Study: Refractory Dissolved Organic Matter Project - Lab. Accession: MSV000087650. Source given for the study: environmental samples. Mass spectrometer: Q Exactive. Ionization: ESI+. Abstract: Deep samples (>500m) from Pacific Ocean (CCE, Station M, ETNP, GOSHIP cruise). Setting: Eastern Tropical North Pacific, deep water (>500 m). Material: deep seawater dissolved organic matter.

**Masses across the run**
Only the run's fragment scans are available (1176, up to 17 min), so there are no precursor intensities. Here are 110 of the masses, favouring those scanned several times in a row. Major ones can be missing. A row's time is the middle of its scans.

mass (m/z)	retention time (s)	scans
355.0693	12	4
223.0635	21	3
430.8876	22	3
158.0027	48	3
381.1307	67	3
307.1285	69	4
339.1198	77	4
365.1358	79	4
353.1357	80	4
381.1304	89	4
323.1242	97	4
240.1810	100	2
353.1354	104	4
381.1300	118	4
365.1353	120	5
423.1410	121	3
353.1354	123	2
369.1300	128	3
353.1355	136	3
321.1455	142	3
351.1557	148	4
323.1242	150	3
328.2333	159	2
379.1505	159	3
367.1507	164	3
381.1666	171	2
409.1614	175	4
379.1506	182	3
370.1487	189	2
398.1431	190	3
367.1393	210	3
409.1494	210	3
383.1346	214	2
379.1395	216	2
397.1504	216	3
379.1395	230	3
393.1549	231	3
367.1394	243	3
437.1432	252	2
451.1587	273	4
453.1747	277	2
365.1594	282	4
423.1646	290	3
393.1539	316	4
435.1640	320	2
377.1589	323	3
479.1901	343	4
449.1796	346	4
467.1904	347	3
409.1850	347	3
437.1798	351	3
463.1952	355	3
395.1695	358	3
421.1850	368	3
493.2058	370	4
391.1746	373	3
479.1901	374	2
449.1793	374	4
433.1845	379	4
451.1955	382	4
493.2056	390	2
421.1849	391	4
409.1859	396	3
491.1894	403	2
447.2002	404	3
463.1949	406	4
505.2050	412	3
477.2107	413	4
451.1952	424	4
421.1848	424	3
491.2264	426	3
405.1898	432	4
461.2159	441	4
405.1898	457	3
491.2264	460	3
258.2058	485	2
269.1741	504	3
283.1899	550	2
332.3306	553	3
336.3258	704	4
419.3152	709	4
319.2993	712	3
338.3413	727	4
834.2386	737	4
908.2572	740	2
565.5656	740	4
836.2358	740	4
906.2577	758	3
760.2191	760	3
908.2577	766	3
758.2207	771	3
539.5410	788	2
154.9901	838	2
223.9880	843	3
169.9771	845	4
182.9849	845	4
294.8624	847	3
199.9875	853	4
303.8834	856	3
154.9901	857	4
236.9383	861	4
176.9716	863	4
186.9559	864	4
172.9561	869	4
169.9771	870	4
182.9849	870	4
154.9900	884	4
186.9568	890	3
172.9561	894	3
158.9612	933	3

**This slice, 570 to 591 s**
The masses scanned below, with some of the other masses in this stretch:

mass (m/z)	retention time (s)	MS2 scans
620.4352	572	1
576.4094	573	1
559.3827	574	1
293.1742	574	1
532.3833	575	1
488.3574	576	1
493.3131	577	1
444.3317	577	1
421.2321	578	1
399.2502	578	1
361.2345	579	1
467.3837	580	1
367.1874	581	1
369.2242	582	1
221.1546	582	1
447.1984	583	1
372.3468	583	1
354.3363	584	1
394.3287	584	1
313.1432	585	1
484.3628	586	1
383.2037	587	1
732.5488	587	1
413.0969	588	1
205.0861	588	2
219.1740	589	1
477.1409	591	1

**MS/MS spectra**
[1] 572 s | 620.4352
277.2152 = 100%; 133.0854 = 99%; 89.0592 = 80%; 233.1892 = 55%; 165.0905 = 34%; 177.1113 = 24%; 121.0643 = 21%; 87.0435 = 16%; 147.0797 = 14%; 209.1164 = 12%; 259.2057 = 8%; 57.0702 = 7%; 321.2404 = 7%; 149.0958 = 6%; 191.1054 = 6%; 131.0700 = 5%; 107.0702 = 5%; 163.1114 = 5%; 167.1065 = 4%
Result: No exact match. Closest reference: Nonoxynol-9, CCCCCCCCCc1ccc(OCCOCCOCCOCCOCCOCCOCCOCCOCCO)cc1 ([M+NH4]+ 634.4525), shifted by -14.0157 (-CH2). 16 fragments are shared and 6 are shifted. Ion C32H62NO10+, neutral C32H58O10. Most simply one CH2 fewer (demethylated form or lower homolog), position undetermined. The scaffold is a hypothesis.
Peaks: 321.2404 C20H33O3+; 277.2152 C18H29O2+; 259.2057 C18H27O+; 233.1892 C16H25O+; 209.1164 C12H17O3+; 191.1054 C12H15O2+; 177.1113 C8H17O4+; 165.0905 C10H13O2+; 163.1114 C11H15O+; 149.0958 C10H13O+; 147.0797 C10H11O+; 133.0854 C6H13O3+; 131.0700 C6H11O3+; 121.0643 C8H9O+; 107.0702 C4H11O3+; 89.0592 C4H9O2+; 87.0435 C4H7O2+; 57.0702 C4H9+

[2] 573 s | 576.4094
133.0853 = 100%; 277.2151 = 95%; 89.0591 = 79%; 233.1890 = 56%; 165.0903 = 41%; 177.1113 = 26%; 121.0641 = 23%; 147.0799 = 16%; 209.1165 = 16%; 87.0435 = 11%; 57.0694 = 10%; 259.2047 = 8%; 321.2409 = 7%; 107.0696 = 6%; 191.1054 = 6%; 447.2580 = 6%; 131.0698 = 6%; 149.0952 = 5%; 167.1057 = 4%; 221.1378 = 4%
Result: Tentatively Anapoe-X-114, CC(C)(C)CC(C)(C)c1ccc(OCCOCCOCCOCCOCCOCCOCCOCCO)cc1 (C30H54O9, [M+NH4]+). Confidence 0.53.
Peaks: 447.2580 C22H39O9+ (loss of C8H19N); 277.2151 C18H29O2+; 259.2047 C18H27O+; 233.1890 C16H25O+; 221.1378 C10H21O5+; 209.1165 C12H17O3+; 191.1054 C12H15O2+; 177.1113 C8H17O4+; 167.1057 C10H15O2+; 165.0903 C10H13O2+; 149.0952 C10H13O+; 147.0799 C10H11O+; 133.0853 C6H13O3+; 131.0698 C6H11O3+; 121.0641 C8H9O+; 107.0696 C4H11O3+; 89.0591 C4H9O2+; 87.0435 C4H7O2+; 57.0694 C4H9+
Ranked candidates for C30H54O9 [M+NH4]+: Anapoe-X-114, CC(C)(C)CC(C)(C)c1ccc(OCCOCCOCCOCCOCCOCCOCCOCCO)cc1, p=53%; CCCCCCCCc1ccc(OCCOCCOCCOCCOCCOCCOCCOCCO)cc1, p=11%; not listed, p=36%

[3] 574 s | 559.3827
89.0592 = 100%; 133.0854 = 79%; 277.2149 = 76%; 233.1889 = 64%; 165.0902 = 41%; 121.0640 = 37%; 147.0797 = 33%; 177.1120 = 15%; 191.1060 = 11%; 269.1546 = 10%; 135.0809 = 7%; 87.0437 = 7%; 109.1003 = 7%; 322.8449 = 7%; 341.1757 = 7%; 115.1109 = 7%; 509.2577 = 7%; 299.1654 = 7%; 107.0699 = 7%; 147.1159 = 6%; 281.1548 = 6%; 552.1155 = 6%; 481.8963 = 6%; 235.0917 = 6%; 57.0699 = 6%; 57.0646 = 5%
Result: Comes out with scan 2, and together they fit one molecule, C30H54O9, as [M+NH4]+ there and [M+H]+ here. Tentatively Anapoe-X-114, CC(C)(C)CC(C)(C)c1ccc(OCCOCCOCCOCCOCCOCCOCCOCCO)cc1 or a related isomer (C30H54O9, [M+H]+). Confidence 0.51. Class: Benzene and substituted derivatives.
Peaks: 277.2149 C18H29O2+; 233.1889 C16H25O+; 191.1060 C12H15O2+; 177.1120 C8H17O4+; 165.0902 C10H13O2+; 147.1159 C11H15+; 147.0797 C10H11O+; 135.0809 C9H11O+; 133.0854 C6H13O3+; 121.0640 C8H9O+; 115.1109 C7H15O+; 109.1003 C8H13+; 107.0699 C4H11O3+; 89.0592 C4H9O2+; 87.0437 C4H7O2+; 57.0699 C4H9+
Ranked candidates for C30H54O9 [M+H]+: Anapoe-X-114, CC(C)(C)CC(C)(C)c1ccc(OCCOCCOCCOCCOCCOCCOCCOCCO)cc1, p=41%; not listed, p=59%

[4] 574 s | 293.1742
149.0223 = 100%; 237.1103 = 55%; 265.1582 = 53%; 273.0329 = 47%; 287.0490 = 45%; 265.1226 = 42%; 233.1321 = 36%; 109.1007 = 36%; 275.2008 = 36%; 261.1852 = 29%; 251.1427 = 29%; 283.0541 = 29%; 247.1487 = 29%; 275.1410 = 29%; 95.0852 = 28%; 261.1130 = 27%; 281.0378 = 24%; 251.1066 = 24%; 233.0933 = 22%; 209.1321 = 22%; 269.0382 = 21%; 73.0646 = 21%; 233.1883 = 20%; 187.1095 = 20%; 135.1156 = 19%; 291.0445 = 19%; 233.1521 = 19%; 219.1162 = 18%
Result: Composition C17H25O4+; not identified further.

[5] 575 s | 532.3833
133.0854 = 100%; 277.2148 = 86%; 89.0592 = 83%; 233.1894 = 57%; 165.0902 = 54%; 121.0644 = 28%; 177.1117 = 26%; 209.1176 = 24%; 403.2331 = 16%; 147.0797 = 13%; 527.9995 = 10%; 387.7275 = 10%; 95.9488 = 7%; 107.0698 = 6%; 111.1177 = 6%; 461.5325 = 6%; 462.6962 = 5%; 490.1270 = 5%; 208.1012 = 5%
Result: [M+NH4]+ of C28H50O8, probably CC(C)(C)CC(C)(C)c1ccc(OCCOCCOCCOCCOCCOCCOCCO)cc1. Confidence 0.72. Class: Benzene and substituted derivatives.
Peaks: 277.2148 C18H29O2+ from *CCOCCOc1ccc(C(C)(C)CC(C)(C)C)cc1; 233.1894 C16H25O+ from *CCOc1ccc(C(C)(C)CC(C)(C)C)cc1; 165.0902 C10H13O2+; 147.0797 C10H11O+; 121.0644 C8H9O+; 107.0698 C4H11O3+ from *OCCOCCO
Ranked candidates for C28H50O8 [M+NH4]+: CC(C)(C)CC(C)(C)c1ccc(OCCOCCOCCOCCOCCOCCOCCO)cc1, p=72%; not listed, p=28%

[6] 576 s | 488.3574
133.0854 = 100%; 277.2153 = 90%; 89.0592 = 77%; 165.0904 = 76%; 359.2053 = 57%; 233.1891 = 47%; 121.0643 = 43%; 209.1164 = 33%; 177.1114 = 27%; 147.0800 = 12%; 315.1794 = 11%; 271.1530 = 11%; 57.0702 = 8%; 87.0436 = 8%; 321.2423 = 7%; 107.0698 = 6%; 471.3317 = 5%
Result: [M+NH4]+ of C26H46O7, probably CC(C)(C)CC(C)(C)c1ccc(OCCOCCOCCOCCOCCOCCO)cc1. Confidence 0.71.
Peaks: 471.3317 C26H47O7+ (loss of NH3); 359.2053 C18H31O7+ from *c1ccc(OCCOCCOCCOCCOCCOCCO)cc1; 315.1794 C16H27O6+ (loss of C10H23NO); 271.1530 C14H23O5+; 233.1891 C16H25O+ from *CCOc1ccc(C(C)(C)CC(C)(C)C)cc1; 209.1164 C12H17O3+; 165.0904 C10H13O2+; 147.0800 C10H11O+; 121.0643 C8H9O+; 107.0698 C4H11O3+ from *OCCOCCO; 87.0436 C4H7O2+; 57.0702 C4H9+ from *C(C)(C)C
Ranked candidates for C26H46O7 [M+NH4]+: CC(C)(C)CC(C)(C)c1ccc(OCCOCCOCCOCCOCCOCCO)cc1, p=71%; not listed, p=29%

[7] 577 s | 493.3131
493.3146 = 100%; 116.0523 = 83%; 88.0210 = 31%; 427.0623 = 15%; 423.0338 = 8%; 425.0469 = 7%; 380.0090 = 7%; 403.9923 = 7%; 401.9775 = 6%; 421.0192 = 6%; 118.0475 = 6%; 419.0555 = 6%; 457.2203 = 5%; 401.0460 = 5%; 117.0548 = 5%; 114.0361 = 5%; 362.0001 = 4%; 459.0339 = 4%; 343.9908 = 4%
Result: Comes out with scan 6, and together they fit one molecule, C26H46O7, as [M+NH4]+ there and [M+Na]+ here. The ion is then C26H46NaO7+.

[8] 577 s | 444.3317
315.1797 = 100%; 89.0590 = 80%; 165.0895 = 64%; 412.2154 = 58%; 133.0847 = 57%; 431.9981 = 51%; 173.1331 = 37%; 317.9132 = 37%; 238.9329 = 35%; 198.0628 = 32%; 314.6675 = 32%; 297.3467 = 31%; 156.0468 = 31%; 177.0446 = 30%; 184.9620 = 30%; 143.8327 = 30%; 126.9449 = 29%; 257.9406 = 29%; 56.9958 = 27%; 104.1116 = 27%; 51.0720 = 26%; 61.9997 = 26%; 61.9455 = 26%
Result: Ion formula probably C24H46NO6+.

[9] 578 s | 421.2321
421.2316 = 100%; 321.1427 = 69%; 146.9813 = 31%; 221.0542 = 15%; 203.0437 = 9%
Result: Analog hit: a known compound | CCCCOCCOP(=O)(OCCOCCCC)OCCOCCC(C)O | [M+Na]+ | delta -15.9949 | -O. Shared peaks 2, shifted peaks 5. So [M+Na]+ of C18H39O7P. Reads as one oxygen fewer (a deoxy form). The scaffold is a hypothesis.
Peaks: 421.2316 precursor; 321.1427 C12H27NaO6P+ (loss of C6H12O); 221.0542 C6H15NaO5P+; 203.0437 C6H13NaO4P+; 146.9813 C2H5NaO4P+

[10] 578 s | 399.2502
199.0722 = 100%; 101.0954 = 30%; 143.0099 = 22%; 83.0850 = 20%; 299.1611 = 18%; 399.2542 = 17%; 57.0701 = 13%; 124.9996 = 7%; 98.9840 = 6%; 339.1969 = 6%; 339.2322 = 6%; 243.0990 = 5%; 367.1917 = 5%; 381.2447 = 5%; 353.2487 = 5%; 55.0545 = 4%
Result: Comes out with scan 9, and together they fit one molecule, C18H39O7P, as [M+Na]+ there and [M+H]+ here. [M+H]+ of C18H39O7P. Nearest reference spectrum Tri(butoxyethyl)phosphate, CCCCOCCOP(=O)(OCCOCCCC)OCCOCCCC; the fit is partial, so an isomer is as likely. Belongs to Organic acids and derivatives / Organic phosphoric acids and derivatives.
Peaks: 299.1611 C12H28O6P+ (loss of C6H12O); 243.0990 C8H20O6P+ (loss of C10H20O); 199.0722 C6H16O5P+; 143.0099 C2H8O5P+; 124.9996 C2H6O4P+; 101.0954 C6H13O+; 98.9840 H4O4P+; 83.0850 C6H11+; 57.0701 C4H9+

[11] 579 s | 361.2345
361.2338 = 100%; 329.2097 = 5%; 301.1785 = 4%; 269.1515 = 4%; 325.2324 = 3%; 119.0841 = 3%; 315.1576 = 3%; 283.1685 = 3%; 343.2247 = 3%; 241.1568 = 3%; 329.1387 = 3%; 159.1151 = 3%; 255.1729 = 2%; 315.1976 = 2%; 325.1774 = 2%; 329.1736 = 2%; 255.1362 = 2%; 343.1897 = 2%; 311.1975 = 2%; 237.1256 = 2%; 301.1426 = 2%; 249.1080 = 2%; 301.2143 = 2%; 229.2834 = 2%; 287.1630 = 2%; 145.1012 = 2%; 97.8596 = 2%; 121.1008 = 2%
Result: Ion formula probably C20H34NaO4+.

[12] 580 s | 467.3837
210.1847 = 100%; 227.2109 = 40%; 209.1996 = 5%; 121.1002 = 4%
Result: Composition C27H51N2O4+; not identified further. Confidence 0.98.
Peaks: 227.2109 C13H27N2O+; 210.1847 C13H24NO+; 209.1996 C13H25N2+; 121.1002 C9H13+

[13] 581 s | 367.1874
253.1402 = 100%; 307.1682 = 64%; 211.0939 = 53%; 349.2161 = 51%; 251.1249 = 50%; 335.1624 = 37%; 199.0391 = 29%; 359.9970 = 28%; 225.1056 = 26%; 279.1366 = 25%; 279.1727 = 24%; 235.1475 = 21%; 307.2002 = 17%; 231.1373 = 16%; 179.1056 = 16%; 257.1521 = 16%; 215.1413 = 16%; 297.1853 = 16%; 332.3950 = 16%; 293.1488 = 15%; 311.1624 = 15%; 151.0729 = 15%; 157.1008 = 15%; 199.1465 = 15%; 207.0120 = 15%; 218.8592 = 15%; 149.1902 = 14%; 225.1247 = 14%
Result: Ion formula probably C21H28NaO4+. Confidence 0.85.
Peaks: 311.1624 C20H23O3+; 307.1682 C21H23O2+; 279.1727 C20H23O+; 279.1366 C19H19O2+; 257.1521 C17H21O2+ (loss of C4H7NaO2); 253.1402 C12H22NaO4+ (loss of C9H6); 251.1249 C12H20NaO4+ (loss of C9H8); 235.1475 C18H19+; 231.1373 C15H19O2+ (loss of C6H9NaO2); 225.1247 C14H18NaO+ (loss of C7H10O3); 211.0939 C9H16NaO4+ (loss of C12H12); 199.1465 C15H19+ (loss of C6H9NaO4); 199.0391 C12H7O3+; 179.1056 C11H15O2+ (loss of C10H13NaO2); 157.1008 C12H13+; 151.0729 C7H12NaO2+

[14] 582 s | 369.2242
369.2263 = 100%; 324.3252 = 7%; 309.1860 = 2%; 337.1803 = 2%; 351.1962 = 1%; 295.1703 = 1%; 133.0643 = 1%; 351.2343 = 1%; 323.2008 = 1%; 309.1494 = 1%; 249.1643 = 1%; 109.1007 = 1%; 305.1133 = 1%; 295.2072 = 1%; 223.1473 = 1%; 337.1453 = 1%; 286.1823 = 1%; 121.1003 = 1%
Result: Small ions: 121.1003 C9H13+, 109.1007 C8H13+.

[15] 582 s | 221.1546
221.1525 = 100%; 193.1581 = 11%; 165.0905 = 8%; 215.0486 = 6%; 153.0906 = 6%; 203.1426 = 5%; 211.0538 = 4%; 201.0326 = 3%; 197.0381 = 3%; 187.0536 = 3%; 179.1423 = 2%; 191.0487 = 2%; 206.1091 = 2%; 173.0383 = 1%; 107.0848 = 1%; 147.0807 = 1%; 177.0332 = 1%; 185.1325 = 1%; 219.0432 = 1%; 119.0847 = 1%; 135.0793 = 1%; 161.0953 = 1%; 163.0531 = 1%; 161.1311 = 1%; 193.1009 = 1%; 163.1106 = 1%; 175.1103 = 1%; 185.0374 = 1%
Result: Neutral losses: 2 H2O to 185.1325. Small ions: 119.0847 C9H11+, 107.0848 C8H11+.

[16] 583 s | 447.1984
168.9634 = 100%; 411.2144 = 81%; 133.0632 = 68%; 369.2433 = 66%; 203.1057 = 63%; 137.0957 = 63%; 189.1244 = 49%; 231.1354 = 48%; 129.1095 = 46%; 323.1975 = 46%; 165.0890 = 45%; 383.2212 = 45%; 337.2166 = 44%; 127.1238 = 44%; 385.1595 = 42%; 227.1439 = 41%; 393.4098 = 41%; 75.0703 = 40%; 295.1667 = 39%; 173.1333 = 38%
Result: Ion formula probably C22H32NaO8+. A better scan would help confirm this.

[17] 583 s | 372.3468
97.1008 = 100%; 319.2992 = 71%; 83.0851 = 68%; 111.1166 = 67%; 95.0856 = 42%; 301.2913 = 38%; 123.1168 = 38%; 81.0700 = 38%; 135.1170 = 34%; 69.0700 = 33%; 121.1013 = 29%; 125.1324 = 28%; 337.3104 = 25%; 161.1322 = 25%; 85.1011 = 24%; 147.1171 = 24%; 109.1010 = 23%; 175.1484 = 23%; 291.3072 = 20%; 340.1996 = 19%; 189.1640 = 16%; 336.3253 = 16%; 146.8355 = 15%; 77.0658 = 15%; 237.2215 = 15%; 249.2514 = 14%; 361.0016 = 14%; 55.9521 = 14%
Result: Composition C22H46NO3+; not identified further. Confidence 1.00.
Peaks: 337.3104 C22H41O2+ (loss of H2O + NH3); 336.3253 C22H42NO+ (loss of 2 H2O); 319.2992 C22H39O+ (loss of 2 H2O + NH3); 189.1640 C14H21+; 175.1484 C13H19+; 161.1322 C12H17+; 147.1171 C11H15+; 135.1170 C10H15+; 125.1324 C9H17+; 123.1168 C9H15+; 121.1013 C9H13+; 111.1166 C8H15+; 109.1010 C8H13+; 97.1008 C7H13+; 95.0856 C7H11+; 85.1011 C6H13+; 83.0851 C6H11+; 81.0700 C6H9+; 69.0700 C5H9+

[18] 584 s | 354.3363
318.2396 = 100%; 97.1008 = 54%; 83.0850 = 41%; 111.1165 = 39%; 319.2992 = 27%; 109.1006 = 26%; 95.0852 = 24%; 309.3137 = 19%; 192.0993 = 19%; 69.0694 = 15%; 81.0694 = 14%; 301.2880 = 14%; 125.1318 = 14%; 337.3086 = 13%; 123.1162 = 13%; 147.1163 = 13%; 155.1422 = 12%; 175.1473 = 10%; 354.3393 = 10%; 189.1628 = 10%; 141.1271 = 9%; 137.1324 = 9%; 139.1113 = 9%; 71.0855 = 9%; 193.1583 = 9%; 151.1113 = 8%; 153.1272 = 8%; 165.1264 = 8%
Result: Composition C22H44NO2+; not identified further. Confidence 0.96.
Peaks: 354.3393 precursor; 337.3086 C22H41O2+ (loss of NH3); 319.2992 C22H39O+ (loss of H2O + NH3); 309.3137 C21H41O+ (loss of CH3NO); 301.2880 C22H37+ (loss of 2 H2O + NH3); 193.1583 C13H21O+; 189.1628 C14H21+; 175.1473 C13H19+; 165.1264 C11H17O+; 155.1422 C10H19O+ (loss of C12H25NO); 153.1272 C10H17O+; 151.1113 C10H15O+; 147.1163 C11H15+; 141.1271 C9H17O+; 139.1113 C9H15O+; 137.1324 C10H17+; 125.1318 C9H17+; 123.1162 C9H15+; 111.1165 C8H15+; 109.1006 C8H13+; 97.1008 C7H13+; 95.0852 C7H11+; 83.0850 C6H11+; 81.0694 C6H9+; 71.0855 C5H11+; 69.0694 C5H9+

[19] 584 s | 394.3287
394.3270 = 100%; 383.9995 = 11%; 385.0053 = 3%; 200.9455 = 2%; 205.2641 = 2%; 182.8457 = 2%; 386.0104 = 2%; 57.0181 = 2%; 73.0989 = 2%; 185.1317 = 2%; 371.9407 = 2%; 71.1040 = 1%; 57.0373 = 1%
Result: Composition C22H45NNaO3+; not identified further. Another ion of the same compound would help confirm this.

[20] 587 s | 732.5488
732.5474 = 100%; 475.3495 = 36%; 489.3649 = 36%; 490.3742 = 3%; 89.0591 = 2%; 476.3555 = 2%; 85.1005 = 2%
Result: Small ions: 89.0591 C4H9O2+. Candidate ion formulas, none certain: C38H80NNaO8P+ 0.17.

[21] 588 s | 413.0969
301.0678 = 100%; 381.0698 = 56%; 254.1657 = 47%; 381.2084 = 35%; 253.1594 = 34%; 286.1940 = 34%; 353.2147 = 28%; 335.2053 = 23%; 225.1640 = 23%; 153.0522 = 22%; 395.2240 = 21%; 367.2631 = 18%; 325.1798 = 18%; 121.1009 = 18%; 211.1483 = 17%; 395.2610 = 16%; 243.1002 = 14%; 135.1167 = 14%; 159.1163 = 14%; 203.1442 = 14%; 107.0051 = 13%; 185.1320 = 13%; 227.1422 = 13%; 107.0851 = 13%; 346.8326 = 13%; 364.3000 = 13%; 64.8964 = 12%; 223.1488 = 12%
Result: Neutral losses: CH4O to 381.0698. Small ions: 159.1163 C12H15+, 135.1167 C10H15+, 121.1009 C9H13+, 107.0851 C8H11+.

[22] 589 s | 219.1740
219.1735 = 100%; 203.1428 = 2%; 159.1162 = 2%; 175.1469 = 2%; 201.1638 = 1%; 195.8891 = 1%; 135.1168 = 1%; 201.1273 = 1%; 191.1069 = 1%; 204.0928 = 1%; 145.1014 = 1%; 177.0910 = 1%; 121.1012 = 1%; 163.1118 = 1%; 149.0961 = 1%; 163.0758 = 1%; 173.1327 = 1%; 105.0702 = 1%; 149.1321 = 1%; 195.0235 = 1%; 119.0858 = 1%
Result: Composition C15H23O+; not identified further. Confidence 1.00.
Peaks: 219.1735 precursor; 203.1428 C14H19O+ (loss of CH4); 201.1638 C15H21+ (loss of H2O); 175.1469 C13H19+ (loss of C2H4O); 173.1327 C13H17+ (loss of C2H6O); 163.1118 C11H15O+ (loss of C4H8); 159.1162 C12H15+ (loss of C3H8O); 149.1321 C11H17+ (loss of C4H6O); 149.0961 C10H13O+ (loss of C5H10); 145.1014 C11H13+ (loss of C4H10O); 135.1168 C10H15+ (loss of C5H8O); 121.1012 C9H13+ (loss of C6H10O); 119.0858 C9H11+ (loss of C6H12O); 105.0702 C8H9+ (loss of C7H14O)
Ranked candidates for C15H22O [M+H]+: Nootkatone, C=C(C)C1CCC2=CC(=O)CC(C)C2(C)C1, p=17%; C=C(C)C1C2CC(C)(C2=O)C2CCC(C)C12, p=7%; CC(C=CC1C(C)=CCCC1(C)C)=CC=O, p=6%; not listed, p=70%

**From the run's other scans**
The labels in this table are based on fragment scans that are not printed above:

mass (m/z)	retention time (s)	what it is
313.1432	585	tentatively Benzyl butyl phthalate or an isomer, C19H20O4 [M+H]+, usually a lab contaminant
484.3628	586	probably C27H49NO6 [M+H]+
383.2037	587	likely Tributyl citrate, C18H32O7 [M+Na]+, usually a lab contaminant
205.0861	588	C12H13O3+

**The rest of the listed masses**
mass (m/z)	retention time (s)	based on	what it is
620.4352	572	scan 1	probably C32H58O10 [M+NH4]+, in a PEG-type series, so probably a contaminant
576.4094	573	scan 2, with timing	probably [M+NH4]+ of the molecule that gives 559.3827 (tentatively Anapoe-X-114 or an isomer), usually a lab contaminant
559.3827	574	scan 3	tentatively Anapoe-X-114 or an isomer, C30H54O9 [M+H]+, usually a lab contaminant
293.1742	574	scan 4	probably C17H25O4+
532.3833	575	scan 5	likely CC(C)(C)CC(C)(C)c1ccc(OCCOCCOCCOCCOCCOCCOCCO)cc1, C28H50O8 [M+NH4]+, usually a lab contaminant
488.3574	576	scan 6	likely CC(C)(C)CC(C)(C)c1ccc(OCCOCCOCCOCCOCCOCCO)cc1, C26H46O7 [M+NH4]+, usually a lab contaminant
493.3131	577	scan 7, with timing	probably [M+Na]+ of the molecule that gives 488.3574 (C26H46O7), usually a lab contaminant
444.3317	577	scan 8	tentatively C24H46NO6+, in a PEG-type series, so probably a contaminant
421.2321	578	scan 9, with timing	probably [M+Na]+ of the molecule that gives 399.2502 (tentatively Tri(butoxyethyl)phosphate or an isomer), usually a lab contaminant
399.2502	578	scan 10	tentatively Tri(butoxyethyl)phosphate or an isomer, C18H39O7P [M+H]+, usually a lab contaminant
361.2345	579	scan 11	tentatively C20H34NaO4+
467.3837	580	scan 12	C27H51N2O4+
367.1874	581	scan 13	tentatively C21H28NaO4+
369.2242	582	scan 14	unknown
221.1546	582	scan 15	unknown
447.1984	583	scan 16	tentatively C22H32NaO8+
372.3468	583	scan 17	C22H46NO3+
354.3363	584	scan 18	C22H44NO2+
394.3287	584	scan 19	probably C22H45NNaO3+
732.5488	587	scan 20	unknown
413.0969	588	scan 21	unknown
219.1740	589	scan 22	C15H23O+
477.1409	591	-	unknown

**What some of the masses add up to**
- At 574 s, 2 masses probably come from one molecule, tentatively Anapoe-X-114 or an isomer (C30H54O9), usually a lab contaminant: 559.3827 [M+H]+ and 576.4094 [M+NH4]+.
- At 576 s, 2 masses probably come from one molecule, likely CC(C)(C)CC(C)(C)c1ccc(OCCOCCOCCOCCOCCOCCO)cc1 (C26H46O7), usually a lab contaminant: 488.3574 [M+NH4]+ and 493.3131 [M+Na]+.
- At 578 s, 2 masses probably come from one molecule, tentatively Tri(butoxyethyl)phosphate or an isomer (C18H39O7P), usually a lab contaminant: 399.2502 [M+H]+ and 421.2321 [M+Na]+.